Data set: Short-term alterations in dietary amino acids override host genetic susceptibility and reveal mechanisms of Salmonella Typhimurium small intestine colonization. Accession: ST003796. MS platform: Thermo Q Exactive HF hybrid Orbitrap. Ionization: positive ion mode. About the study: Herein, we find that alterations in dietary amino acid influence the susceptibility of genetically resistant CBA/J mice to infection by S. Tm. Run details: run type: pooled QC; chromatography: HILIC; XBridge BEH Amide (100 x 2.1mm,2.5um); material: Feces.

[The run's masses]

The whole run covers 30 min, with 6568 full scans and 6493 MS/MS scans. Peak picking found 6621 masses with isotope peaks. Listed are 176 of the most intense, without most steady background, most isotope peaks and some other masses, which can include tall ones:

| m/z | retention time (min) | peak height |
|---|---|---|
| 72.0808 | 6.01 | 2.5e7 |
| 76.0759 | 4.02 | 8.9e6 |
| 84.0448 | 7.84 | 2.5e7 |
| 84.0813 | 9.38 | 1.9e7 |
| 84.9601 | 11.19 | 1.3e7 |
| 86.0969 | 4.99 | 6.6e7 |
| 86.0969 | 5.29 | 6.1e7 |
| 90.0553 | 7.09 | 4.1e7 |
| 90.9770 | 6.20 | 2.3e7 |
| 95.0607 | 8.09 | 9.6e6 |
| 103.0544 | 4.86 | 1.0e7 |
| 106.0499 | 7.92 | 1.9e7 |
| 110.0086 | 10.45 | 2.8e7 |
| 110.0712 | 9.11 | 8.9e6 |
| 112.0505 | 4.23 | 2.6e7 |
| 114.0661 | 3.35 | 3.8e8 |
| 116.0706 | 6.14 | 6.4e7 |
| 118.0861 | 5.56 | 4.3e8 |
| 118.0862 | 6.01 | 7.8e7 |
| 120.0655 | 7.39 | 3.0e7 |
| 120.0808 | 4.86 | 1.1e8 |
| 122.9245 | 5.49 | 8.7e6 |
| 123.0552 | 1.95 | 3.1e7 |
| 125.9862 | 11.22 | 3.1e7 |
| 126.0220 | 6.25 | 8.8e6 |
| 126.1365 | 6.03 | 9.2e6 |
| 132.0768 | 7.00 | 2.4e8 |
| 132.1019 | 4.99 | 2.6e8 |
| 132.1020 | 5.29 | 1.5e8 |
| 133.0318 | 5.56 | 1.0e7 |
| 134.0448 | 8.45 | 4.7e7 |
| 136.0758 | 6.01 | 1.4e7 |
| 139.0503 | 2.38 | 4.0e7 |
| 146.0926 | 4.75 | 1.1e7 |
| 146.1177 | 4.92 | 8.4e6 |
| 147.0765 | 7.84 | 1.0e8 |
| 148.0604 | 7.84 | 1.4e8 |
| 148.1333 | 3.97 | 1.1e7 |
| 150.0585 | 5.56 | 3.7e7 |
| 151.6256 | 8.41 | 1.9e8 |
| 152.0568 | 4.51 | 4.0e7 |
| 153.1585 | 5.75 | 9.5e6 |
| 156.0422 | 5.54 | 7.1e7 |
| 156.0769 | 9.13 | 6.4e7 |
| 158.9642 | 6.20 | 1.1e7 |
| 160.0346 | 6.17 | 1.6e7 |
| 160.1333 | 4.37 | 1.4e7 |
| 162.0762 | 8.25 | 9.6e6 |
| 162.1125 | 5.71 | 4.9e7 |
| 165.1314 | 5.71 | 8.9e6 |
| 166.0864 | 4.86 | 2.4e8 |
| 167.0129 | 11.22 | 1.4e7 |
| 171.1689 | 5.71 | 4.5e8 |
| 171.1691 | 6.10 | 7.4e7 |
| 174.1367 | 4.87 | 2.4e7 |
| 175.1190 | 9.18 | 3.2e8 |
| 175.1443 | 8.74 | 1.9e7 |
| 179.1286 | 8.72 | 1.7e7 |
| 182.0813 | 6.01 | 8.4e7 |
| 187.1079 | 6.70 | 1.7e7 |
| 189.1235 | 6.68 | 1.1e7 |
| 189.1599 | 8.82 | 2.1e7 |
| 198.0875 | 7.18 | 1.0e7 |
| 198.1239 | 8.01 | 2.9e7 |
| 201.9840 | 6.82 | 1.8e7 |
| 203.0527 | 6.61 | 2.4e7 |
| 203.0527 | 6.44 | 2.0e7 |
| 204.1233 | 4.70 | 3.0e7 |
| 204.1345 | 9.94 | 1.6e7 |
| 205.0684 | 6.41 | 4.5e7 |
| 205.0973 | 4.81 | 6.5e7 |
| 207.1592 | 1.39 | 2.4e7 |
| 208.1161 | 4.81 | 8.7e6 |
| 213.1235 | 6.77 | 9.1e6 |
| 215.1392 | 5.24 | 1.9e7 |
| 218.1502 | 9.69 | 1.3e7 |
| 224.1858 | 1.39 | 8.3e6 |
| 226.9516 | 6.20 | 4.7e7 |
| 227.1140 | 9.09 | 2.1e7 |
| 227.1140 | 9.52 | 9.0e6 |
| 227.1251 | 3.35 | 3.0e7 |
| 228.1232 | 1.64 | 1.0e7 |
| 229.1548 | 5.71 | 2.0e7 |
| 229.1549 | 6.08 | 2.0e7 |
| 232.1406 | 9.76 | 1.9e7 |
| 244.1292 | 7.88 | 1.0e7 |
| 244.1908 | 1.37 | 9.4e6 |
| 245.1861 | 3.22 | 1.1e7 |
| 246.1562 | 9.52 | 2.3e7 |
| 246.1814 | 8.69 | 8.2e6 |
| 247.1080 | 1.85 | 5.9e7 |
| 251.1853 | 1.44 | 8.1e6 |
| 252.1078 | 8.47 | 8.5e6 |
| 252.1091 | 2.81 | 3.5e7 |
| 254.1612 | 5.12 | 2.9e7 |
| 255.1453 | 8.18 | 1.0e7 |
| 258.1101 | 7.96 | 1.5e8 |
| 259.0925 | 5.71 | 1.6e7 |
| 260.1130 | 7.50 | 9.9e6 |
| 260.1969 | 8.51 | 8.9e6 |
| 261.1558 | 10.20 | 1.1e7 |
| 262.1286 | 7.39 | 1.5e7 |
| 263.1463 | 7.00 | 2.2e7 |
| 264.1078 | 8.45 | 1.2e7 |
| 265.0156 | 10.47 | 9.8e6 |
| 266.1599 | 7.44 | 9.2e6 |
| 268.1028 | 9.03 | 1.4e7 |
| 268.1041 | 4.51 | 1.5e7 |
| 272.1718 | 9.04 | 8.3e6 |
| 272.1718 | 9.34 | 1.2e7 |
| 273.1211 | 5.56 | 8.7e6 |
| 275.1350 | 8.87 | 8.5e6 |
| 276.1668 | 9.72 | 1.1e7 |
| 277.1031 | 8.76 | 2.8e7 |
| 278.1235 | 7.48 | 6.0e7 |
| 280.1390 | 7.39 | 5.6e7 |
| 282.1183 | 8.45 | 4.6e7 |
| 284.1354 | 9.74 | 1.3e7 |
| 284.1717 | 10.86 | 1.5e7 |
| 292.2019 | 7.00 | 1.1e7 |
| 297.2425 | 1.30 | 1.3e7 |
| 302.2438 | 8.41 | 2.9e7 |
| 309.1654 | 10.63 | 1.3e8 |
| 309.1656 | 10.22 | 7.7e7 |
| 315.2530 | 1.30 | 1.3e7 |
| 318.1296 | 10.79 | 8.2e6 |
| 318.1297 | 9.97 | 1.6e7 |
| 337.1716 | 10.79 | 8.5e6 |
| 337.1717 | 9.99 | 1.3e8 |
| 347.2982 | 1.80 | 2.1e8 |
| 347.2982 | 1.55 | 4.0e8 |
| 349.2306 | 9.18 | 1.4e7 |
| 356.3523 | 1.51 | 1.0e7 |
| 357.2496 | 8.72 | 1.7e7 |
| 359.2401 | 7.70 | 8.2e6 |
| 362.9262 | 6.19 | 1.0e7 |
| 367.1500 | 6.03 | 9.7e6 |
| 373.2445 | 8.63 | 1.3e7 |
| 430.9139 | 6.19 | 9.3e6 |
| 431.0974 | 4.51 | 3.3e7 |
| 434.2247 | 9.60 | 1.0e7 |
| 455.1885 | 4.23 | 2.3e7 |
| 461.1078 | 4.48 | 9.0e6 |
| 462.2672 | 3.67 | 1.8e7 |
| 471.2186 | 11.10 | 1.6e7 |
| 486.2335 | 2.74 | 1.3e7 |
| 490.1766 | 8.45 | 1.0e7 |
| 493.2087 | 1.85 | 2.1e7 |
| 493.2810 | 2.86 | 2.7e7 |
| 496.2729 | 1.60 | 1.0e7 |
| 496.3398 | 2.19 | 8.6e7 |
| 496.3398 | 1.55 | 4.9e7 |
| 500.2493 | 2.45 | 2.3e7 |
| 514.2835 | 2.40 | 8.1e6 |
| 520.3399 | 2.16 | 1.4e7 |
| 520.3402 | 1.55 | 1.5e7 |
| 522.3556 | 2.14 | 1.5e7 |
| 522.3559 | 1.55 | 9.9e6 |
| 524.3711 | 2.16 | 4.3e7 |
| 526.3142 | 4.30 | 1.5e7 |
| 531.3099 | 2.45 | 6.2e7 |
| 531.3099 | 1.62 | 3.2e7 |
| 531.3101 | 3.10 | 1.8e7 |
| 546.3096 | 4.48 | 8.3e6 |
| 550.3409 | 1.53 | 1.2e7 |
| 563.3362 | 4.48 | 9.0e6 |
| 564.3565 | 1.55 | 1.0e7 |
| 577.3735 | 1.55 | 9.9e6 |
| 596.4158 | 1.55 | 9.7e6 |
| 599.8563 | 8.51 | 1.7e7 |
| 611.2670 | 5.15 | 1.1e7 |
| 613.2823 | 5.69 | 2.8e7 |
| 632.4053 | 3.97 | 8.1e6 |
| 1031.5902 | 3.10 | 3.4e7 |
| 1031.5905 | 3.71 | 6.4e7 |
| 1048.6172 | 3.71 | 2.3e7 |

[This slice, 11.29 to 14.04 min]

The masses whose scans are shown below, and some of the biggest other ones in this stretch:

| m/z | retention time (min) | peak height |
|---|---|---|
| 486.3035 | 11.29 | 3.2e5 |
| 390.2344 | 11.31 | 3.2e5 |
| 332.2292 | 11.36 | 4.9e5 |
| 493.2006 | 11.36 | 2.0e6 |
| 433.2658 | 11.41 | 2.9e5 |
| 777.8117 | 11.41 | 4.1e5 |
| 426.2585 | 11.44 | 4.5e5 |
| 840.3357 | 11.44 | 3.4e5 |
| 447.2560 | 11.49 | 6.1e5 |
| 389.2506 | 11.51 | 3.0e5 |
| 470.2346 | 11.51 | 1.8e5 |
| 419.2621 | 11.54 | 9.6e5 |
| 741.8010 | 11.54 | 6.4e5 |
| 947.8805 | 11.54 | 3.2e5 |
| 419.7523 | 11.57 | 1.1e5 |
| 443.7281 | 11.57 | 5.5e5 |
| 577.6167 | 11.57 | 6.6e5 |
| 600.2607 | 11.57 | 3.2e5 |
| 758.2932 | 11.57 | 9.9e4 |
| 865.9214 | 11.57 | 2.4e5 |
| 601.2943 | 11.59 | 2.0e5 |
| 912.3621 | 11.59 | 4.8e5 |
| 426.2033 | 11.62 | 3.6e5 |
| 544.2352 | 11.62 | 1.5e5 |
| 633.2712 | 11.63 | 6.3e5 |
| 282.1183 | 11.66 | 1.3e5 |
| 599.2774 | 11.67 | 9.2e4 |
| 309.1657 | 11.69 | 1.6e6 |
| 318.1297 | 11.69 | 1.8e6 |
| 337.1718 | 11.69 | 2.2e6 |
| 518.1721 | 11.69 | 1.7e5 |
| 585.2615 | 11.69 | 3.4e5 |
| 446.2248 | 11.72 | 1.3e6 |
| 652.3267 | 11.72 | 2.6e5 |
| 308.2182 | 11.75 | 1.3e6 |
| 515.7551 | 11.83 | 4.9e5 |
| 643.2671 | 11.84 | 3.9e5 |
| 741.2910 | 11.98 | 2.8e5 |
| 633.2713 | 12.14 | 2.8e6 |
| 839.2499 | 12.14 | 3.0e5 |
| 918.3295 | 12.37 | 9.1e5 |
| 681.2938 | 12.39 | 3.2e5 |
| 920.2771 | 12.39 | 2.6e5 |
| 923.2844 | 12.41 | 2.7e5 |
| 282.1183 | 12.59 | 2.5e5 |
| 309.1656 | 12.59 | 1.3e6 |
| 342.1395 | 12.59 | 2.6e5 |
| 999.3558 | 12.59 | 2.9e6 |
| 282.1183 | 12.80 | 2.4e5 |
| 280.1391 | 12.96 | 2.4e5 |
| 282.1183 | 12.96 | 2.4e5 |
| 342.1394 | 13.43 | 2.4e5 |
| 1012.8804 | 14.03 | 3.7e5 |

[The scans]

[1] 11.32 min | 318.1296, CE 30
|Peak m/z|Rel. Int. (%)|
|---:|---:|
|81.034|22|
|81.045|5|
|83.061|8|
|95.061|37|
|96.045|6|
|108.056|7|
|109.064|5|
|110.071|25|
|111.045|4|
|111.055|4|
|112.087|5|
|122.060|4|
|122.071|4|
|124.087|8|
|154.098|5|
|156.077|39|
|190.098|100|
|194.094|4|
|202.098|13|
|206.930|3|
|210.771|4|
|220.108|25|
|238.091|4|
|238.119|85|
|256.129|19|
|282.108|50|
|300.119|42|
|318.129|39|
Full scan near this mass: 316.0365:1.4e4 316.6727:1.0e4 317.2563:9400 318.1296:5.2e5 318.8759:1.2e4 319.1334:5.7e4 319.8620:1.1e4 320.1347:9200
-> C12H20N3O7+; most likely C12H19N3O7 as [M+H]+. No structure assigned. Likely class: Carboxylic acids and derivatives.
Ranked candidates for C12H19N3O7 [M+H]+:
  <small>D</small>-Fructose-<small>L</small>-histidine, O=C(O)C(Cc1cnc[nH]1)NCC(=O)C(O)C(O)C(O)CO, p=0.20
  N-(1-Deoxy-1-fructosyl)histidine, O=C(O)C(Cc1c[nH]cn1)NCC1(O)OC(CO)C(O)C1O, p=0.12
  O=C(O)C(Cc1cnc[nH]1)NCC1(O)OCC(O)C(O)C1O, p=0.05
  other, p=0.63
Peaks:
  81.034 C5H5O+
  81.045 C4H5N2+
  83.061 C4H7N2+
  95.061 C5H7N2+
  96.045 C5H6NO+
  108.056 C5H6N3+
  110.071 C5H8N3+
  112.087 C5H10N3+
  122.071 C6H8N3+
  124.087 C6H10N3+
  154.098 C7H12N3O+
  156.077 C6H10N3O2+
  190.098 C10H12N3O+
  202.098 C11H12N3O+
  220.108 C11H14N3O2+
  238.119 C11H16N3O3+ (loss of CH4O4)
  256.129 C11H18N3O4+ (loss of CH2O3)
  282.108 C12H16N3O5+ (loss of 2 H2O)
  300.119 C12H18N3O6+ (loss of H2O)
  318.129 C12H20N3O7+ precursor

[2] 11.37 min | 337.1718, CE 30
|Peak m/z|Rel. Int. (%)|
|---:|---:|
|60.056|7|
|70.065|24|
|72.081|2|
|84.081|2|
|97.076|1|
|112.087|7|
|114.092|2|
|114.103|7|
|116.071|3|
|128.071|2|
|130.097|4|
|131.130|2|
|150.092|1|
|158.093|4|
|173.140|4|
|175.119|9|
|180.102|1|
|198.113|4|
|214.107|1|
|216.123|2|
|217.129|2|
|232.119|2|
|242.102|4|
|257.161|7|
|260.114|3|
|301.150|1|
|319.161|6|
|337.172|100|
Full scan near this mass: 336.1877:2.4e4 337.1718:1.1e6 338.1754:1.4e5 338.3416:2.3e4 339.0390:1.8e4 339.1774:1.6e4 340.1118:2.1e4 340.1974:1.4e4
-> The ion is C12H25N4O7+.
Peaks:
  70.065 C4H8N+
  72.081 C4H10N+
  84.081 C5H10N+
  97.076 C5H9N2+
  112.087 C5H10N3+
  114.103 C5H12N3+
  116.071 C5H10NO2+
  128.071 C6H10NO2+
  130.097 C5H12N3O+
  131.130 C5H15N4+
  150.092 C9H12NO+
  158.093 C6H12N3O2+
  173.140 C7H17N4O+
  175.119 C6H15N4O2+
  198.113 C10H16NO3+
  214.107 C10H16NO4+
  216.123 C10H18NO4+
  217.129 C8H17N4O3+
  232.119 C10H18NO5+
  242.102 C11H16NO5+
  257.161 C11H21N4O3+ (loss of CH4O4)
  260.114 C11H18NO6+ (loss of CH7N3O)
  319.161 C12H23N4O6+ (loss of H2O)
  337.172 C12H25N4O7+ precursor

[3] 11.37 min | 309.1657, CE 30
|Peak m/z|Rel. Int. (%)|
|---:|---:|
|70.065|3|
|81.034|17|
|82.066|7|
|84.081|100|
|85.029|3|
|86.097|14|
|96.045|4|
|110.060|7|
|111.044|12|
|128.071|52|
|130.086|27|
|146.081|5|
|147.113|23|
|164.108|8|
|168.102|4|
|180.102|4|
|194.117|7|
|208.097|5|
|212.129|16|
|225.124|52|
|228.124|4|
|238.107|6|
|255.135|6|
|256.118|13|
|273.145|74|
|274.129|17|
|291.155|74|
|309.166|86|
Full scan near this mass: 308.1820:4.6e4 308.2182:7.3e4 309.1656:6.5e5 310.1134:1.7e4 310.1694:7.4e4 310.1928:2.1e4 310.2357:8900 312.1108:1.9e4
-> Formula C12H24N2O7, ion [M+H]+. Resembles fructosyl-lysine (NC(CCCCNCC(=O)C(O)C(O)C(O)CO)C(=O)O) but not peak for peak; possibly an isomer. Compound class: Organic acids and derivatives / Carboxylic acids and derivatives.
Peaks:
  81.034 C5H5O+
  82.066 C5H8N+
  84.081 C5H10N+
  85.029 C4H5O2+
  86.097 C5H12N+
  96.045 C5H6NO+
  110.060 C6H8NO+
  111.044 C6H7O2+
  128.071 C6H10NO2+
  130.086 C6H12NO2+
  146.081 C6H12NO3+
  147.113 C6H15N2O2+
  164.108 C10H14NO+
  180.102 C10H14NO2+
  194.117 C11H16NO2+
  212.129 C11H18NO3+
  225.124 C11H17N2O3+
  255.135 C12H19N2O4+ (loss of 3 H2O)
  256.118 C12H18NO5+ (loss of 2 H2O + NH3)
  273.145 C12H21N2O5+ (loss of 2 H2O)
  291.155 C12H23N2O6+ (loss of H2O)
  309.166 C12H25N2O7+ precursor

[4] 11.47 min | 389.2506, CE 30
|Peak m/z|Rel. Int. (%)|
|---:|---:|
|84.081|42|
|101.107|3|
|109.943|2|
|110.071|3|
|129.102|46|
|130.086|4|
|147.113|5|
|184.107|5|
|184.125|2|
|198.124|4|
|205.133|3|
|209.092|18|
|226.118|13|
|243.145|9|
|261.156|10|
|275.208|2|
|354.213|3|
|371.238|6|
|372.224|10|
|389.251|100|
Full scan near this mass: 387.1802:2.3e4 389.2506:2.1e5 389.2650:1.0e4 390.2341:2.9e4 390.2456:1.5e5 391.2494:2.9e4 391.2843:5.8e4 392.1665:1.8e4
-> C16H33N6O5+; most likely C16H32N6O5 as [M+H]+. No structure assigned. Likely class: Polypeptides.
Ranked candidates for C16H32N6O5 [M+H]+:
  Lys-Asn-Lys, NCCCCC(N)C(=O)NC(CC(N)=O)C(=O)NC(CCCCN)C(=O)O, p=0.08
  Asn-Lys-Lys, NCCCCC(NC(=O)C(CCCCN)NC(=O)C(N)CC(N)=O)C(=O)O, p=0.06
  other, p=0.86
Peaks:
  84.081 C5H10N+
  101.107 C5H13N2+
  110.071 C5H8N3+
  129.102 C6H13N2O+
  130.086 C6H12NO2+
  147.113 C6H15N2O2+
  198.124 C9H16N3O2+
  205.133 C12H17N2O+
  209.092 C10H13N2O3+
  226.118 C10H16N3O3+
  243.145 C10H19N4O3+
  261.156 C10H21N4O4+
  275.208 C12H27N4O3+
  354.213 C16H28N5O4+ (loss of H2O + NH3)
  372.224 C16H30N5O5+ (loss of NH3)
  389.251 C16H33N6O5+ precursor

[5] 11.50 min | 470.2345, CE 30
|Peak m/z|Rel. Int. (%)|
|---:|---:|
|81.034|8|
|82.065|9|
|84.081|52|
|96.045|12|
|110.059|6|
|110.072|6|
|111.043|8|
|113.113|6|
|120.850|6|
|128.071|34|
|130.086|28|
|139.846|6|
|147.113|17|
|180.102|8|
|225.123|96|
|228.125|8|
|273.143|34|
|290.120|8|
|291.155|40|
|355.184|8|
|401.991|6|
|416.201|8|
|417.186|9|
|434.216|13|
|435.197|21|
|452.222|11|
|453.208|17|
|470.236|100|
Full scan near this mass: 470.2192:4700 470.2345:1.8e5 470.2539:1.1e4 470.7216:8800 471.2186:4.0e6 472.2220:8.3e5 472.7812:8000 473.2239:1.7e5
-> The ion is best explained as C18H36N3O11+.
Peaks:
  81.034 C5H5O+
  82.065 C5H8N+
  84.081 C5H10N+
  96.045 C5H6NO+
  110.072 C5H8N3+
  111.043 C6H7O2+
  128.071 C6H10NO2+
  130.086 C6H12NO2+
  147.113 C6H15N2O2+
  180.102 C10H14NO2+
  225.123 C11H17N2O3+
  290.120 C7H20N3O9+
  291.155 C12H23N2O6+
  417.186 C18H29N2O9+ (loss of 2 H2O + NH3)
  435.197 C18H31N2O10+ (loss of H2O + NH3)
  453.208 C18H33N2O11+ (loss of NH3)
  470.236 C18H36N3O11+ precursor

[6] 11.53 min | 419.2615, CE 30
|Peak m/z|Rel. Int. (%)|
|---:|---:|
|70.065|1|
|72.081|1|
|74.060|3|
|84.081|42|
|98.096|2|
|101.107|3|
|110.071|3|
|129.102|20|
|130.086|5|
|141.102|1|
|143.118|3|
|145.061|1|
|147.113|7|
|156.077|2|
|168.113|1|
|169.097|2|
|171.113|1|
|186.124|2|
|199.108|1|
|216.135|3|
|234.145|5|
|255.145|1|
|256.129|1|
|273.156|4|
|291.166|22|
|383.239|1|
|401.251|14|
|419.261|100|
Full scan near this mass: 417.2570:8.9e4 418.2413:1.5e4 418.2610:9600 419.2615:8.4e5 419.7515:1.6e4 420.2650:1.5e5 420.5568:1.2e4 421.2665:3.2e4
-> C17H35N6O6+; most likely C17H34N6O6 as [M+H]+. No structure assigned.
Ranked candidates for C17H34N6O6 [M+H]+:
  NCCCCC(N)C(=O)NCC(=O)NC(CO)C(=O)NC(CCCCN)C(=O)O (in silico), p=0.17
  other, p=0.83
Peaks:
  74.060 C3H8NO+
  84.081 C5H10N+
  101.107 C5H13N2+
  110.071 C5H8N3+
  129.102 C6H13N2O+
  130.086 C6H12NO2+
  143.118 C7H15N2O+
  147.113 C6H15N2O2+
  156.077 C6H10N3O2+
  169.097 C8H13N2O2+
  186.124 C8H16N3O2+
  216.135 C9H18N3O3+
  234.145 C9H20N3O4+
  273.156 C11H21N4O4+
  291.166 C11H23N4O5+
  401.251 C17H33N6O5+ (loss of H2O)
  419.261 C17H35N6O6+ precursor

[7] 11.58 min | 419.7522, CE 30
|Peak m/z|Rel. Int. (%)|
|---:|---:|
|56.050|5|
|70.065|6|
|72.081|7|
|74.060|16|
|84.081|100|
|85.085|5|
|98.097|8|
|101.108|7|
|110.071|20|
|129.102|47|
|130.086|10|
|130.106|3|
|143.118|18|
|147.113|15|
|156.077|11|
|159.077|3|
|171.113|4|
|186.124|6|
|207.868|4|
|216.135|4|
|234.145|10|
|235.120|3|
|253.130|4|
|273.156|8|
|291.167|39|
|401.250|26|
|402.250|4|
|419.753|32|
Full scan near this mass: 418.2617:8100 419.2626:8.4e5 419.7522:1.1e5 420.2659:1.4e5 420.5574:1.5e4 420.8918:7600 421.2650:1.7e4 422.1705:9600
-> Fragments with one fitting formula: 156.077 C6H10N3O2+, 147.113 C6H15N2O2+, 143.118 C7H15N2O+, 130.086 C6H12NO2+, 129.102 C6H13N2O+, 110.071 C5H8N3+, 101.108 C5H13N2+, 98.097 C6H12N+, 84.081 C5H10N+, 74.060 C3H8NO+, 72.081 C4H10N+, 70.065 C4H8N+. Possible markers: 110.071 (histidine immonium), 84.081 (lysine or pipecolate immonium). No formula scored well. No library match. The spectrum may be mixed.

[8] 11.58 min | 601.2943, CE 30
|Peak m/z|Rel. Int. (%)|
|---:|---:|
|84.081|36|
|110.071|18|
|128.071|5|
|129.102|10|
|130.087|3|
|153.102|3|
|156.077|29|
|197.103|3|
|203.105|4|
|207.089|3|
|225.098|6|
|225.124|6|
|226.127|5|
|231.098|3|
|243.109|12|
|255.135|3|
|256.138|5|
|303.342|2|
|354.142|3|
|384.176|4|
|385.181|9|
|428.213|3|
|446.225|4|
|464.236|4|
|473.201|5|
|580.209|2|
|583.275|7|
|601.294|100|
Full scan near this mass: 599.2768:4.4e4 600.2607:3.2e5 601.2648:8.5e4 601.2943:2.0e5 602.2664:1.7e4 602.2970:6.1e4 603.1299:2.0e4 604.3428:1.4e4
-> C24H41N8O10+; most likely C24H40N8O10 as [M+H]+. No structure assigned. Likely class: Polypeptides.
Ranked candidates for C24H40N8O10 [M+H]+:
  CC(O)C(NC(=O)C(N)CCCCN)C(=O)NC(CCC(=O)O)C(=O)NC(CO)C(=O)NC(Cc1cnc[nH]1)C(=O)O (in silico), p=0.17
  other, p=0.83
Peaks:
  84.081 C5H10N+
  110.071 C5H8N3+
  128.071 C6H10NO2+
  129.102 C6H13N2O+
  130.087 C6H12NO2+
  153.102 C8H13N2O+
  156.077 C6H10N3O2+
  203.105 C11H13N3O+•
  225.098 C9H13N4O3+
  225.124 C11H17N2O3+
  256.138 C9H22NO7+
  354.142 C14H20N5O6+
  384.176 C17H26N3O7+
  385.181 C14H29N2O10+
  446.225 C18H32N5O8+
  464.236 C18H34N5O9+
  601.294 C24H41N8O10+ precursor

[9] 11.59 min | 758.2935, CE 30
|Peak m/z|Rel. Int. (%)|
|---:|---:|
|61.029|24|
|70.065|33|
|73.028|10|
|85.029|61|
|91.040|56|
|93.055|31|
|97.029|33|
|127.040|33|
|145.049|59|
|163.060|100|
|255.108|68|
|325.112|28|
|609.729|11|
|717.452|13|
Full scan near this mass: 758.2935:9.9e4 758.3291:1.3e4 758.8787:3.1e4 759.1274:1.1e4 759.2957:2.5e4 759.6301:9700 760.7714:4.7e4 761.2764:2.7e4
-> Fragments with one fitting formula: 163.060 C6H11O5+, 145.049 C6H9O4+, 127.040 C6H7O3+, 97.029 C5H5O2+, 93.055 C3H9O3+, 73.028 C3H5O2+, 70.065 C4H8N+, 61.029 C2H5O2+. Possible markers: 163.060 (hexose oxonium), 70.065 (proline immonium). No formula scored well. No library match.

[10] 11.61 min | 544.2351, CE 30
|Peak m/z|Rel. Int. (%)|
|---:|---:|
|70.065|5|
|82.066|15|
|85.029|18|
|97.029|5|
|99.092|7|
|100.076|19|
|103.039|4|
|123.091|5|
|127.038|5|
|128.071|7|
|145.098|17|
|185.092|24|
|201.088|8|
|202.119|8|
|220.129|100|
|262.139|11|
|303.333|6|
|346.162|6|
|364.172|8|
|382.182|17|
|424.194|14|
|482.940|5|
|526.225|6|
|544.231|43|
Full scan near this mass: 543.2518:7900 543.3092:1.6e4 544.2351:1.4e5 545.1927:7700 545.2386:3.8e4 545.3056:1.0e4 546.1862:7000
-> C20H38N3O14+; most likely C20H37N3O14 as [M+H]+. No structure assigned.
Peaks:
  70.065 C4H8N+
  82.066 C5H8N+
  85.029 C4H5O2+
  97.029 C5H5O2+
  99.092 C5H11N2+
  100.076 C5H10NO+
  103.039 C4H7O3+
  123.091 C7H11N2+
  127.038 C6H7O3+
  128.071 C6H10NO2+
  145.098 C6H13N2O2+
  185.092 C8H13N2O3+
  201.088 C8H13N2O4+
  202.119 C8H16N3O3+
  220.129 C8H18N3O4+
  364.172 C14H26N3O8+
  382.182 C14H28N3O9+
  424.194 C16H30N3O10+
  526.225 C20H36N3O13+ (loss of H2O)
  544.231 C20H38N3O14+ precursor

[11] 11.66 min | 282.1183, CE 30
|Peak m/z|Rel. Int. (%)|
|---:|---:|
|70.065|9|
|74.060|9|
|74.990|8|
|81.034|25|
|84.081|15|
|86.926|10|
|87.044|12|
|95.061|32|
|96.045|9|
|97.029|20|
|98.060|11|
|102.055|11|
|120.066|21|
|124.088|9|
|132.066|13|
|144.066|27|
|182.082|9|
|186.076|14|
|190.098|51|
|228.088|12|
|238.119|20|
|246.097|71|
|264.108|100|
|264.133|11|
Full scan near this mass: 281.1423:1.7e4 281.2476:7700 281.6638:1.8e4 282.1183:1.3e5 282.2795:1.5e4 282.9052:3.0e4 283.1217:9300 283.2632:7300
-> C10H20NO8+; most likely C10H19NO8 as [M+H]+. No structure assigned.
Ranked candidates for C10H19NO8 [M+H]+:
  CC(O)C(NCC1(O)OCC(O)C(O)C1O)C(=O)O, p=0.13
  CC(O)C(NC(C=O)C(O)C(O)C(O)CO)C(=O)O (in silico), p=0.09
  CC(O)C(N)C(=O)OC(C=O)C(O)C(O)C(O)CO, p=0.07
  CC(OCC1OC(O)C(O)C(O)C1O)C(N)C(=O)O, p=0.05
  other, p=0.66
Peaks:
  70.065 C4H8N+
  74.060 C3H8NO+
  81.034 C5H5O+
  84.081 C5H10N+
  87.044 C4H7O2+
  96.045 C5H6NO+
  97.029 C5H5O2+
  98.060 C5H8NO+
  102.055 C4H8NO2+
  120.066 C4H10NO3+
  132.066 C5H10NO3+
  144.066 C6H10NO3+
  182.082 C9H12NO3+
  186.076 C8H12NO4+
  246.097 C10H16NO6+ (loss of 2 H2O)
  264.108 C10H18NO7+ (loss of H2O)

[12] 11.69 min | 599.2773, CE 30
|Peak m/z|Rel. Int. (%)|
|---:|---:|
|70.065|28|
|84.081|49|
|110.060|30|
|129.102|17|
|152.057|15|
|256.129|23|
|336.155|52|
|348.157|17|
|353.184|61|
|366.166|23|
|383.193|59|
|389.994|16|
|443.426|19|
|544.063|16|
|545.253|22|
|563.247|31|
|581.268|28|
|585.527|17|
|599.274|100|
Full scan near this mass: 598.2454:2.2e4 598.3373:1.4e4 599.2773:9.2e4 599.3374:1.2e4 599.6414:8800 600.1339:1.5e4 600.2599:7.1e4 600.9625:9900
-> Neutral losses: H2O to 581.268. Fragments with one fitting formula: 110.060 C6H8NO+, 70.065 C4H8N+. Possible markers: 70.065 (proline immonium). No formula scored well. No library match.

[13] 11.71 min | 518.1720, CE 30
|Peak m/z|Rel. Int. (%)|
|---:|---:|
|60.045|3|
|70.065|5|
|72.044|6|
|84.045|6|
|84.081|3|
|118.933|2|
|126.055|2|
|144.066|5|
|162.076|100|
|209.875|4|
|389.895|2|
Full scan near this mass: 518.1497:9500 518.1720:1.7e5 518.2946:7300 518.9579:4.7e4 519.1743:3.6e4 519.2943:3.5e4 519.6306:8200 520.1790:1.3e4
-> Ion formula probably C18H32NO16+. Likely class: Organooxygen compounds.
Peaks:
  70.065 C4H8N+
  72.044 C3H6NO+
  84.045 C4H6NO+
  144.066 C6H10NO3+
  162.076 C6H12NO4+

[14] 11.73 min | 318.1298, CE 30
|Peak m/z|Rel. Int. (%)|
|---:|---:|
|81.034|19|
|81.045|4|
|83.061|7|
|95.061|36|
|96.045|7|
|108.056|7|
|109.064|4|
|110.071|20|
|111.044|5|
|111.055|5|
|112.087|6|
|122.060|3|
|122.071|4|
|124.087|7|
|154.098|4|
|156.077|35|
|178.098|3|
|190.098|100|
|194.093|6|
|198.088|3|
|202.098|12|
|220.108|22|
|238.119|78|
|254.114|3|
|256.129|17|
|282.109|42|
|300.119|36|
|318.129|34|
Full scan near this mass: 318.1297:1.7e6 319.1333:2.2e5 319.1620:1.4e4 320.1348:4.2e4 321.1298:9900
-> C12H20N3O7+; most likely C12H19N3O7 as [M+H]+. No structure assigned. Likely class: Carboxylic acids and derivatives.
Ranked candidates for C12H19N3O7 [M+H]+:
  <small>D</small>-Fructose-<small>L</small>-histidine, O=C(O)C(Cc1cnc[nH]1)NCC(=O)C(O)C(O)C(O)CO, p=0.20
  N-(1-Deoxy-1-fructosyl)histidine, O=C(O)C(Cc1c[nH]cn1)NCC1(O)OC(CO)C(O)C1O, p=0.12
  O=C(O)C(Cc1cnc[nH]1)NCC1(O)OCC(O)C(O)C1O, p=0.05
  other, p=0.63
Peaks:
  81.034 C5H5O+
  81.045 C4H5N2+
  83.061 C4H7N2+
  95.061 C5H7N2+
  96.045 C5H6NO+
  108.056 C5H6N3+
  110.071 C5H8N3+
  111.044 C6H7O2+
  111.055 C5H7N2O+
  112.087 C5H10N3+
  122.071 C6H8N3+
  124.087 C6H10N3+
  154.098 C7H12N3O+
  156.077 C6H10N3O2+
  190.098 C10H12N3O+
  194.093 C9H12N3O2+
  202.098 C11H12N3O+
  220.108 C11H14N3O2+
  238.119 C11H16N3O3+ (loss of CH4O4)
  256.129 C11H18N3O4+ (loss of CH2O3)
  282.109 C12H16N3O5+ (loss of 2 H2O)
  300.119 C12H18N3O6+ (loss of H2O)
  318.129 C12H20N3O7+ precursor

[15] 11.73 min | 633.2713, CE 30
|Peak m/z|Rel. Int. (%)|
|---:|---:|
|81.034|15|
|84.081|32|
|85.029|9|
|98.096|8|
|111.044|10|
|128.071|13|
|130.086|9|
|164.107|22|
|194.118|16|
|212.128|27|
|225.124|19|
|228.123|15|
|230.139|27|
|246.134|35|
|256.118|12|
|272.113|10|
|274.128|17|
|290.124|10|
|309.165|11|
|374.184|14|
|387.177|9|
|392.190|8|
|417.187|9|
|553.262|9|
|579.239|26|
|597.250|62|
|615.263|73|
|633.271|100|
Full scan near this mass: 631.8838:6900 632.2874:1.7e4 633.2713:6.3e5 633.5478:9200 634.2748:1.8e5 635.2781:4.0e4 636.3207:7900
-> C24H45N2O17+; most likely C24H44N2O17 as [M+H]+. No structure assigned.
Peaks:
  81.034 C5H5O+
  84.081 C5H10N+
  85.029 C4H5O2+
  98.096 C6H12N+
  111.044 C6H7O2+
  128.071 C6H10NO2+
  130.086 C6H12NO2+
  164.107 C10H14NO+
  194.118 C11H16NO2+
  212.128 C11H18NO3+
  225.124 C11H17N2O3+
  228.123 C11H18NO4+
  230.139 C11H20NO4+
  246.134 C11H20NO5+
  256.118 C12H18NO5+
  272.113 C12H18NO6+
  274.128 C12H20NO6+
  290.124 C12H20NO7+
  553.262 C23H41N2O13+ (loss of CH4O4)
  579.239 C24H39N2O14+ (loss of 3 H2O)
  597.250 C24H41N2O15+ (loss of 2 H2O)
  615.263 C24H43N2O16+ (loss of H2O)
  633.271 C24H45N2O17+ precursor

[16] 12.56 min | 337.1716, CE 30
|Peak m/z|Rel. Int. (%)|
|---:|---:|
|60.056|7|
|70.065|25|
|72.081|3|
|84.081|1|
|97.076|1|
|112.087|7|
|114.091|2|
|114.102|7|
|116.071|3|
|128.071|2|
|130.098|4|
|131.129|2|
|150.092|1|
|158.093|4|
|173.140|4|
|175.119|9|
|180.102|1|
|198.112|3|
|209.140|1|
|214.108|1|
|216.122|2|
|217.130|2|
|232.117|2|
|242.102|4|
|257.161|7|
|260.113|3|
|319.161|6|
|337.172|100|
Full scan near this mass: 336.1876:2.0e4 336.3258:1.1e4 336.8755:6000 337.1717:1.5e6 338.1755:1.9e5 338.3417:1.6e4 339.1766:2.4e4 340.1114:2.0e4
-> C12H25N4O7+; most likely C12H24N4O7 as [M+H]+. No structure assigned.
Ranked candidates for C12H24N4O7 [M+H]+:
  N2-Fructopyranosylarginine, N=C(N)NCCCC(NCC1(O)OCC(O)C(O)C1O)C(=O)O, p=0.22
  NC(N)=NCCCC(NCC(=O)C(O)C(O)C(O)CO)C(=O)O, p=0.09
  NC(N)=NCCCC(NC1C(O)OC(CO)C(O)C1O)C(=O)O, p=0.05
  other, p=0.64
Peaks:
  70.065 C4H8N+
  72.081 C4H10N+
  84.081 C5H10N+
  112.087 C5H10N3+
  114.091 C6H12NO+
  114.102 C5H12N3+
  116.071 C5H10NO2+
  128.071 C6H10NO2+
  130.098 C5H12N3O+
  131.129 C5H15N4+
  150.092 C9H12NO+
  158.093 C6H12N3O2+
  173.140 C7H17N4O+
  175.119 C6H15N4O2+
  198.112 C10H16NO3+
  214.108 C10H16NO4+
  216.122 C10H18NO4+
  217.130 C8H17N4O3+
  242.102 C11H16NO5+
  257.161 C11H21N4O3+ (loss of CH4O4)
  260.113 C11H18NO6+ (loss of CH7N3O)
  319.161 C12H23N4O6+ (loss of H2O)
  337.172 C12H25N4O7+ precursor

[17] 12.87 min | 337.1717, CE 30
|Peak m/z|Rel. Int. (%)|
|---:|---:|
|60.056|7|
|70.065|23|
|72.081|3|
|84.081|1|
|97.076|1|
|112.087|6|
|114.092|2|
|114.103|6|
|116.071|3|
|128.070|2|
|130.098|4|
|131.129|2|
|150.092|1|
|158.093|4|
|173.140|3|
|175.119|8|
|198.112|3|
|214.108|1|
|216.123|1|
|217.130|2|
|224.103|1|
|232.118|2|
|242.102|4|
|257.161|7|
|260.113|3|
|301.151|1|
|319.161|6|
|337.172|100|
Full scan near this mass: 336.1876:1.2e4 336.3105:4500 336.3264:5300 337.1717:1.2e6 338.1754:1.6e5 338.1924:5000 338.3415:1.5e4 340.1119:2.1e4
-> C12H25N4O7+; most likely C12H24N4O7 as [M+H]+. No structure assigned.
Ranked candidates for C12H24N4O7 [M+H]+:
  N2-Fructopyranosylarginine, N=C(N)NCCCC(NCC1(O)OCC(O)C(O)C1O)C(=O)O, p=0.22
  NC(N)=NCCCC(NCC(=O)C(O)C(O)C(O)CO)C(=O)O, p=0.09
  NC(N)=NCCCC(NC1C(O)OC(CO)C(O)C1O)C(=O)O, p=0.05
  other, p=0.64
Peaks:
  70.065 C4H8N+
  72.081 C4H10N+
  84.081 C5H10N+
  97.076 C5H9N2+
  112.087 C5H10N3+
  114.092 C6H12NO+
  114.103 C5H12N3+
  116.071 C5H10NO2+
  128.070 C6H10NO2+
  130.098 C5H12N3O+
  131.129 C5H15N4+
  150.092 C9H12NO+
  158.093 C6H12N3O2+
  173.140 C7H17N4O+
  175.119 C6H15N4O2+
  198.112 C10H16NO3+
  214.108 C10H16NO4+
  216.123 C10H18NO4+
  217.130 C8H17N4O3+
  232.118 C10H18NO5+
  242.102 C11H16NO5+
  257.161 C11H21N4O3+ (loss of CH4O4)
  260.113 C11H18NO6+ (loss of CH7N3O)
  301.151 C12H21N4O5+ (loss of 2 H2O)
  319.161 C12H23N4O6+ (loss of H2O)
  337.172 C12H25N4O7+ precursor

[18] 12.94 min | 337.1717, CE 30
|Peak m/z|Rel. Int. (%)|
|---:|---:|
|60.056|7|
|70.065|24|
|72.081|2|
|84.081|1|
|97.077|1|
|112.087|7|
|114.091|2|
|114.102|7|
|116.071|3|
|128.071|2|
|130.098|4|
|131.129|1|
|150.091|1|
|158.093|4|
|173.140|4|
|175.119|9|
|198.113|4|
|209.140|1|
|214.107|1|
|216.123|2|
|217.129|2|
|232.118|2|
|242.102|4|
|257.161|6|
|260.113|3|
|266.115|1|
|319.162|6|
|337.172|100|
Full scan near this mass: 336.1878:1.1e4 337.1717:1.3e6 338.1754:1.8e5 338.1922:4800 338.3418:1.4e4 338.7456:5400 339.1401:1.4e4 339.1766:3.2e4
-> C12H25N4O7+; most likely C12H24N4O7 as [M+H]+. No structure assigned.
Ranked candidates for C12H24N4O7 [M+H]+:
  N2-Fructopyranosylarginine, N=C(N)NCCCC(NCC1(O)OCC(O)C(O)C1O)C(=O)O, p=0.22
  NC(N)=NCCCC(NCC(=O)C(O)C(O)C(O)CO)C(=O)O, p=0.09
  NC(N)=NCCCC(NC1C(O)OC(CO)C(O)C1O)C(=O)O, p=0.05
  other, p=0.64
Peaks:
  70.065 C4H8N+
  72.081 C4H10N+
  84.081 C5H10N+
  112.087 C5H10N3+
  114.091 C6H12NO+
  114.102 C5H12N3+
  116.071 C5H10NO2+
  128.071 C6H10NO2+
  130.098 C5H12N3O+
  131.129 C5H15N4+
  150.091 C9H12NO+
  158.093 C6H12N3O2+
  173.140 C7H17N4O+
  175.119 C6H15N4O2+
  198.113 C10H16NO3+
  216.123 C10H18NO4+
  217.129 C8H17N4O3+
  232.118 C10H18NO5+
  242.102 C11H16NO5+
  257.161 C11H21N4O3+ (loss of CH4O4)
  260.113 C11H18NO6+ (loss of CH7N3O)
  319.162 C12H23N4O6+ (loss of H2O)
  337.172 C12H25N4O7+ precursor

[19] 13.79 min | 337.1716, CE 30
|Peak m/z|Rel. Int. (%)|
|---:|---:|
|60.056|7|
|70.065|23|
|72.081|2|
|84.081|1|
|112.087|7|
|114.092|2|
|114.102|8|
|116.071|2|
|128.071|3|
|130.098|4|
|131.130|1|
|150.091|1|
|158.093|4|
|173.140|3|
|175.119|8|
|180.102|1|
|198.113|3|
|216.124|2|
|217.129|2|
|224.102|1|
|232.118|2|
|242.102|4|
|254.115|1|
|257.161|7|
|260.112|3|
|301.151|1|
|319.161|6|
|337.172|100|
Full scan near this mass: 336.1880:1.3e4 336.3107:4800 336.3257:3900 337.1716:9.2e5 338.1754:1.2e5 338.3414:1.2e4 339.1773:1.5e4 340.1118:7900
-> C12H25N4O7+; most likely C12H24N4O7 as [M+H]+. No structure assigned.
Ranked candidates for C12H24N4O7 [M+H]+:
  N2-Fructopyranosylarginine, N=C(N)NCCCC(NCC1(O)OCC(O)C(O)C1O)C(=O)O, p=0.22
  NC(N)=NCCCC(NCC(=O)C(O)C(O)C(O)CO)C(=O)O, p=0.09
  NC(N)=NCCCC(NC1C(O)OC(CO)C(O)C1O)C(=O)O, p=0.05
  other, p=0.64
Peaks:
  70.065 C4H8N+
  72.081 C4H10N+
  84.081 C5H10N+
  112.087 C5H10N3+
  114.102 C5H12N3+
  116.071 C5H10NO2+
  128.071 C6H10NO2+
  130.098 C5H12N3O+
  131.130 C5H15N4+
  150.091 C9H12NO+
  158.093 C6H12N3O2+
  173.140 C7H17N4O+
  175.119 C6H15N4O2+
  198.113 C10H16NO3+
  216.124 C10H18NO4+
  217.129 C8H17N4O3+
  224.102 C10H14N3O3+
  232.118 C10H18NO5+
  242.102 C11H16NO5+
  257.161 C11H21N4O3+ (loss of CH4O4)
  260.112 C9H16N4O5+•
  301.151 C12H21N4O5+ (loss of 2 H2O)
  319.161 C12H23N4O6+ (loss of H2O)
  337.172 C12H25N4O7+ precursor

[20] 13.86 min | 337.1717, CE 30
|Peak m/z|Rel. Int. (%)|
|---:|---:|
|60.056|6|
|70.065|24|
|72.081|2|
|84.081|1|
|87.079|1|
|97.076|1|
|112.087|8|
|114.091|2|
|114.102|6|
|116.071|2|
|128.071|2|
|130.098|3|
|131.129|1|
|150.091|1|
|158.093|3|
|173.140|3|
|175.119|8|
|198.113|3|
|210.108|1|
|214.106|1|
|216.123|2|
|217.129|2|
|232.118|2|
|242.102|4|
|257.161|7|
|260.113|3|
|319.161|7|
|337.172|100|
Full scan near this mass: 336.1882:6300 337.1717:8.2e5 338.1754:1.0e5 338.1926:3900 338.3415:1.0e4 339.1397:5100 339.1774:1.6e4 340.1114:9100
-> C12H25N4O7+; most likely C12H24N4O7 as [M+H]+. No structure assigned.
Ranked candidates for C12H24N4O7 [M+H]+:
  N2-Fructopyranosylarginine, N=C(N)NCCCC(NCC1(O)OCC(O)C(O)C1O)C(=O)O, p=0.22
  NC(N)=NCCCC(NCC(=O)C(O)C(O)C(O)CO)C(=O)O, p=0.09
  NC(N)=NCCCC(NC1C(O)OC(CO)C(O)C1O)C(=O)O, p=0.05
  other, p=0.64
Peaks:
  70.065 C4H8N+
  72.081 C4H10N+
  97.076 C5H9N2+
  112.087 C5H10N3+
  114.102 C5H12N3+
  116.071 C5H10NO2+
  128.071 C6H10NO2+
  130.098 C5H12N3O+
  131.129 C5H15N4+
  150.091 C9H12NO+
  158.093 C6H12N3O2+
  173.140 C7H17N4O+
  175.119 C6H15N4O2+
  198.113 C10H16NO3+
  210.108 C6H16N3O5+
  216.123 C10H18NO4+
  217.129 C8H17N4O3+
  232.118 C10H18NO5+
  242.102 C11H16NO5+
  257.161 C11H21N4O3+ (loss of CH4O4)
  260.113 C11H18NO6+ (loss of CH7N3O)
  319.161 C12H23N4O6+ (loss of H2O)
  337.172 C12H25N4O7+ precursor

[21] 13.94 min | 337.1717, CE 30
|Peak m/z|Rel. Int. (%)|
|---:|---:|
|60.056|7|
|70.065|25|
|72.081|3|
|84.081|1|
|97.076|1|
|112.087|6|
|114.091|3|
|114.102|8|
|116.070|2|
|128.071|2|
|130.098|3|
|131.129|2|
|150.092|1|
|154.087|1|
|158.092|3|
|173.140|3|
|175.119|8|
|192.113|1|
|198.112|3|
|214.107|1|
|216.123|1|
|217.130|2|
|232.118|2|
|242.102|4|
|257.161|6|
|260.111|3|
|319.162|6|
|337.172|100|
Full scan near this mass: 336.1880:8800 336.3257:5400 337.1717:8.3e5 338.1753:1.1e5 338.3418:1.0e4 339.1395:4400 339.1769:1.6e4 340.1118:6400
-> C12H25N4O7+; most likely C12H24N4O7 as [M+H]+. No structure assigned.
Ranked candidates for C12H24N4O7 [M+H]+:
  N2-Fructopyranosylarginine, N=C(N)NCCCC(NCC1(O)OCC(O)C(O)C1O)C(=O)O, p=0.22
  NC(N)=NCCCC(NCC(=O)C(O)C(O)C(O)CO)C(=O)O, p=0.09
  NC(N)=NCCCC(NC1C(O)OC(CO)C(O)C1O)C(=O)O, p=0.05
  other, p=0.64
Peaks:
  70.065 C4H8N+
  72.081 C4H10N+
  112.087 C5H10N3+
  114.091 C6H12NO+
  114.102 C5H12N3+
  116.070 C5H10NO2+
  128.071 C6H10NO2+
  130.098 C5H12N3O+
  131.129 C5H15N4+
  150.092 C9H12NO+
  158.092 C6H12N3O2+
  173.140 C7H17N4O+
  175.119 C6H15N4O2+
  198.112 C10H16NO3+
  214.107 C10H16NO4+
  216.123 C10H18NO4+
  217.130 C8H17N4O3+
  232.118 C10H18NO5+
  242.102 C11H16NO5+
  257.161 C11H21N4O3+ (loss of CH4O4)
  260.111 C9H16N4O5+•
  319.162 C12H23N4O6+ (loss of H2O)
  337.172 C12H25N4O7+ precursor

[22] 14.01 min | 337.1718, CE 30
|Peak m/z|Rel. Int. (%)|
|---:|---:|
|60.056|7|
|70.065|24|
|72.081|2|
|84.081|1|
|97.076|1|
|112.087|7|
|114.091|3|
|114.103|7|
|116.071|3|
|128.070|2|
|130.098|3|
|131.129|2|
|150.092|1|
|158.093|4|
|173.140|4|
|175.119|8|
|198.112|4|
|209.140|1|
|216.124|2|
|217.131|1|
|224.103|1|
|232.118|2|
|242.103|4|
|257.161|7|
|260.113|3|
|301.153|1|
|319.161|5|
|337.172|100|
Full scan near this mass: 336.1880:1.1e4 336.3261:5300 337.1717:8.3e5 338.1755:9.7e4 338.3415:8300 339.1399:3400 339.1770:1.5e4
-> C12H25N4O7+; most likely C12H24N4O7 as [M+H]+. No structure assigned.
Ranked candidates for C12H24N4O7 [M+H]+:
  N2-Fructopyranosylarginine, N=C(N)NCCCC(NCC1(O)OCC(O)C(O)C1O)C(=O)O, p=0.22
  NC(N)=NCCCC(NCC(=O)C(O)C(O)C(O)CO)C(=O)O, p=0.09
  NC(N)=NCCCC(NC1C(O)OC(CO)C(O)C1O)C(=O)O, p=0.05
  other, p=0.64
Peaks:
  70.065 C4H8N+
  72.081 C4H10N+
  84.081 C5H10N+
  97.076 C5H9N2+
  112.087 C5H10N3+
  114.091 C6H12NO+
  114.103 C5H12N3+
  116.071 C5H10NO2+
  128.070 C6H10NO2+
  130.098 C5H12N3O+
  131.129 C5H15N4+
  150.092 C9H12NO+
  158.093 C6H12N3O2+
  173.140 C7H17N4O+
  175.119 C6H15N4O2+
  198.112 C10H16NO3+
  216.124 C10H18NO4+
  232.118 C10H18NO5+
  242.103 C11H16NO5+
  257.161 C11H21N4O3+ (loss of CH4O4)
  260.113 C11H18NO6+ (loss of CH7N3O)
  319.161 C12H23N4O6+ (loss of H2O)
  337.172 C12H25N4O7+ precursor

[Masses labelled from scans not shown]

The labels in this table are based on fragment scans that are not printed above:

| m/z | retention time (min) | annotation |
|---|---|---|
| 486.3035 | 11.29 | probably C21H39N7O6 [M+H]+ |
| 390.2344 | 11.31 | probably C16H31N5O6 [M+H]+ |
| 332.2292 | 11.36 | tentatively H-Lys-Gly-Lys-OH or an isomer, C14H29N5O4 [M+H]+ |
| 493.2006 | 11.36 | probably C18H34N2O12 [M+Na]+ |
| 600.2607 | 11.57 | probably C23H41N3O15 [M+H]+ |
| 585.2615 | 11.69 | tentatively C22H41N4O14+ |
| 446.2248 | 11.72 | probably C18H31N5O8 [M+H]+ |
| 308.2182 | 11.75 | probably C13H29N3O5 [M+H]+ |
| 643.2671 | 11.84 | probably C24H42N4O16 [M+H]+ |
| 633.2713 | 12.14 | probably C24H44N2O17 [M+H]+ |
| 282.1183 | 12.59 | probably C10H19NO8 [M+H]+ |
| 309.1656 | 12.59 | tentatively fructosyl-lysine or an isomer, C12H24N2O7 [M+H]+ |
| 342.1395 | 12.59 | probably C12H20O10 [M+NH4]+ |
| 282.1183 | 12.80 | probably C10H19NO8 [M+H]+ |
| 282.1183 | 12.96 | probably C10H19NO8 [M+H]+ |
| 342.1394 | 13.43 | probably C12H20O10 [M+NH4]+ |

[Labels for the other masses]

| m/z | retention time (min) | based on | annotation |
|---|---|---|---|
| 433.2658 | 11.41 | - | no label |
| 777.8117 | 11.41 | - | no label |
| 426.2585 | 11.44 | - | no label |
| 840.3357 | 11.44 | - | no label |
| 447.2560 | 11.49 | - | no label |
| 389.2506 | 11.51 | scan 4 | probably C16H32N6O5 [M+H]+ |
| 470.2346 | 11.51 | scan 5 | C18H36N3O11+ |
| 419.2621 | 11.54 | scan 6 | probably C17H34N6O6 [M+H]+ |
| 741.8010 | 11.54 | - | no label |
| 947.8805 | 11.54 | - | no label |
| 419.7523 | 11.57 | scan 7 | no label |
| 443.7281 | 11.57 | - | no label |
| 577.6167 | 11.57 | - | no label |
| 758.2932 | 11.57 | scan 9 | no label |
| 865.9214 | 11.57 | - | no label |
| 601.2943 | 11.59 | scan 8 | probably C24H40N8O10 [M+H]+ |
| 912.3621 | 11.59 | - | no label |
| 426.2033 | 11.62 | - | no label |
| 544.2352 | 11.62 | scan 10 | probably C20H37N3O14 [M+H]+ |
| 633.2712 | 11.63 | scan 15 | probably C24H44N2O17 [M+H]+ |
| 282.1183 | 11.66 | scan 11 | probably C10H19NO8 [M+H]+ |
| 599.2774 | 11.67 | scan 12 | no label |
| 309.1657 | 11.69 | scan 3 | tentatively fructosyl-lysine or an isomer, C12H24N2O7 [M+H]+ |
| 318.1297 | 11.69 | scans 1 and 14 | probably C12H19N3O7 [M+H]+ |
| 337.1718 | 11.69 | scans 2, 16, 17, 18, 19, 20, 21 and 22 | probably C12H24N4O7 [M+H]+ |
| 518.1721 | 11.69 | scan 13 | tentatively C18H32NO16+ |
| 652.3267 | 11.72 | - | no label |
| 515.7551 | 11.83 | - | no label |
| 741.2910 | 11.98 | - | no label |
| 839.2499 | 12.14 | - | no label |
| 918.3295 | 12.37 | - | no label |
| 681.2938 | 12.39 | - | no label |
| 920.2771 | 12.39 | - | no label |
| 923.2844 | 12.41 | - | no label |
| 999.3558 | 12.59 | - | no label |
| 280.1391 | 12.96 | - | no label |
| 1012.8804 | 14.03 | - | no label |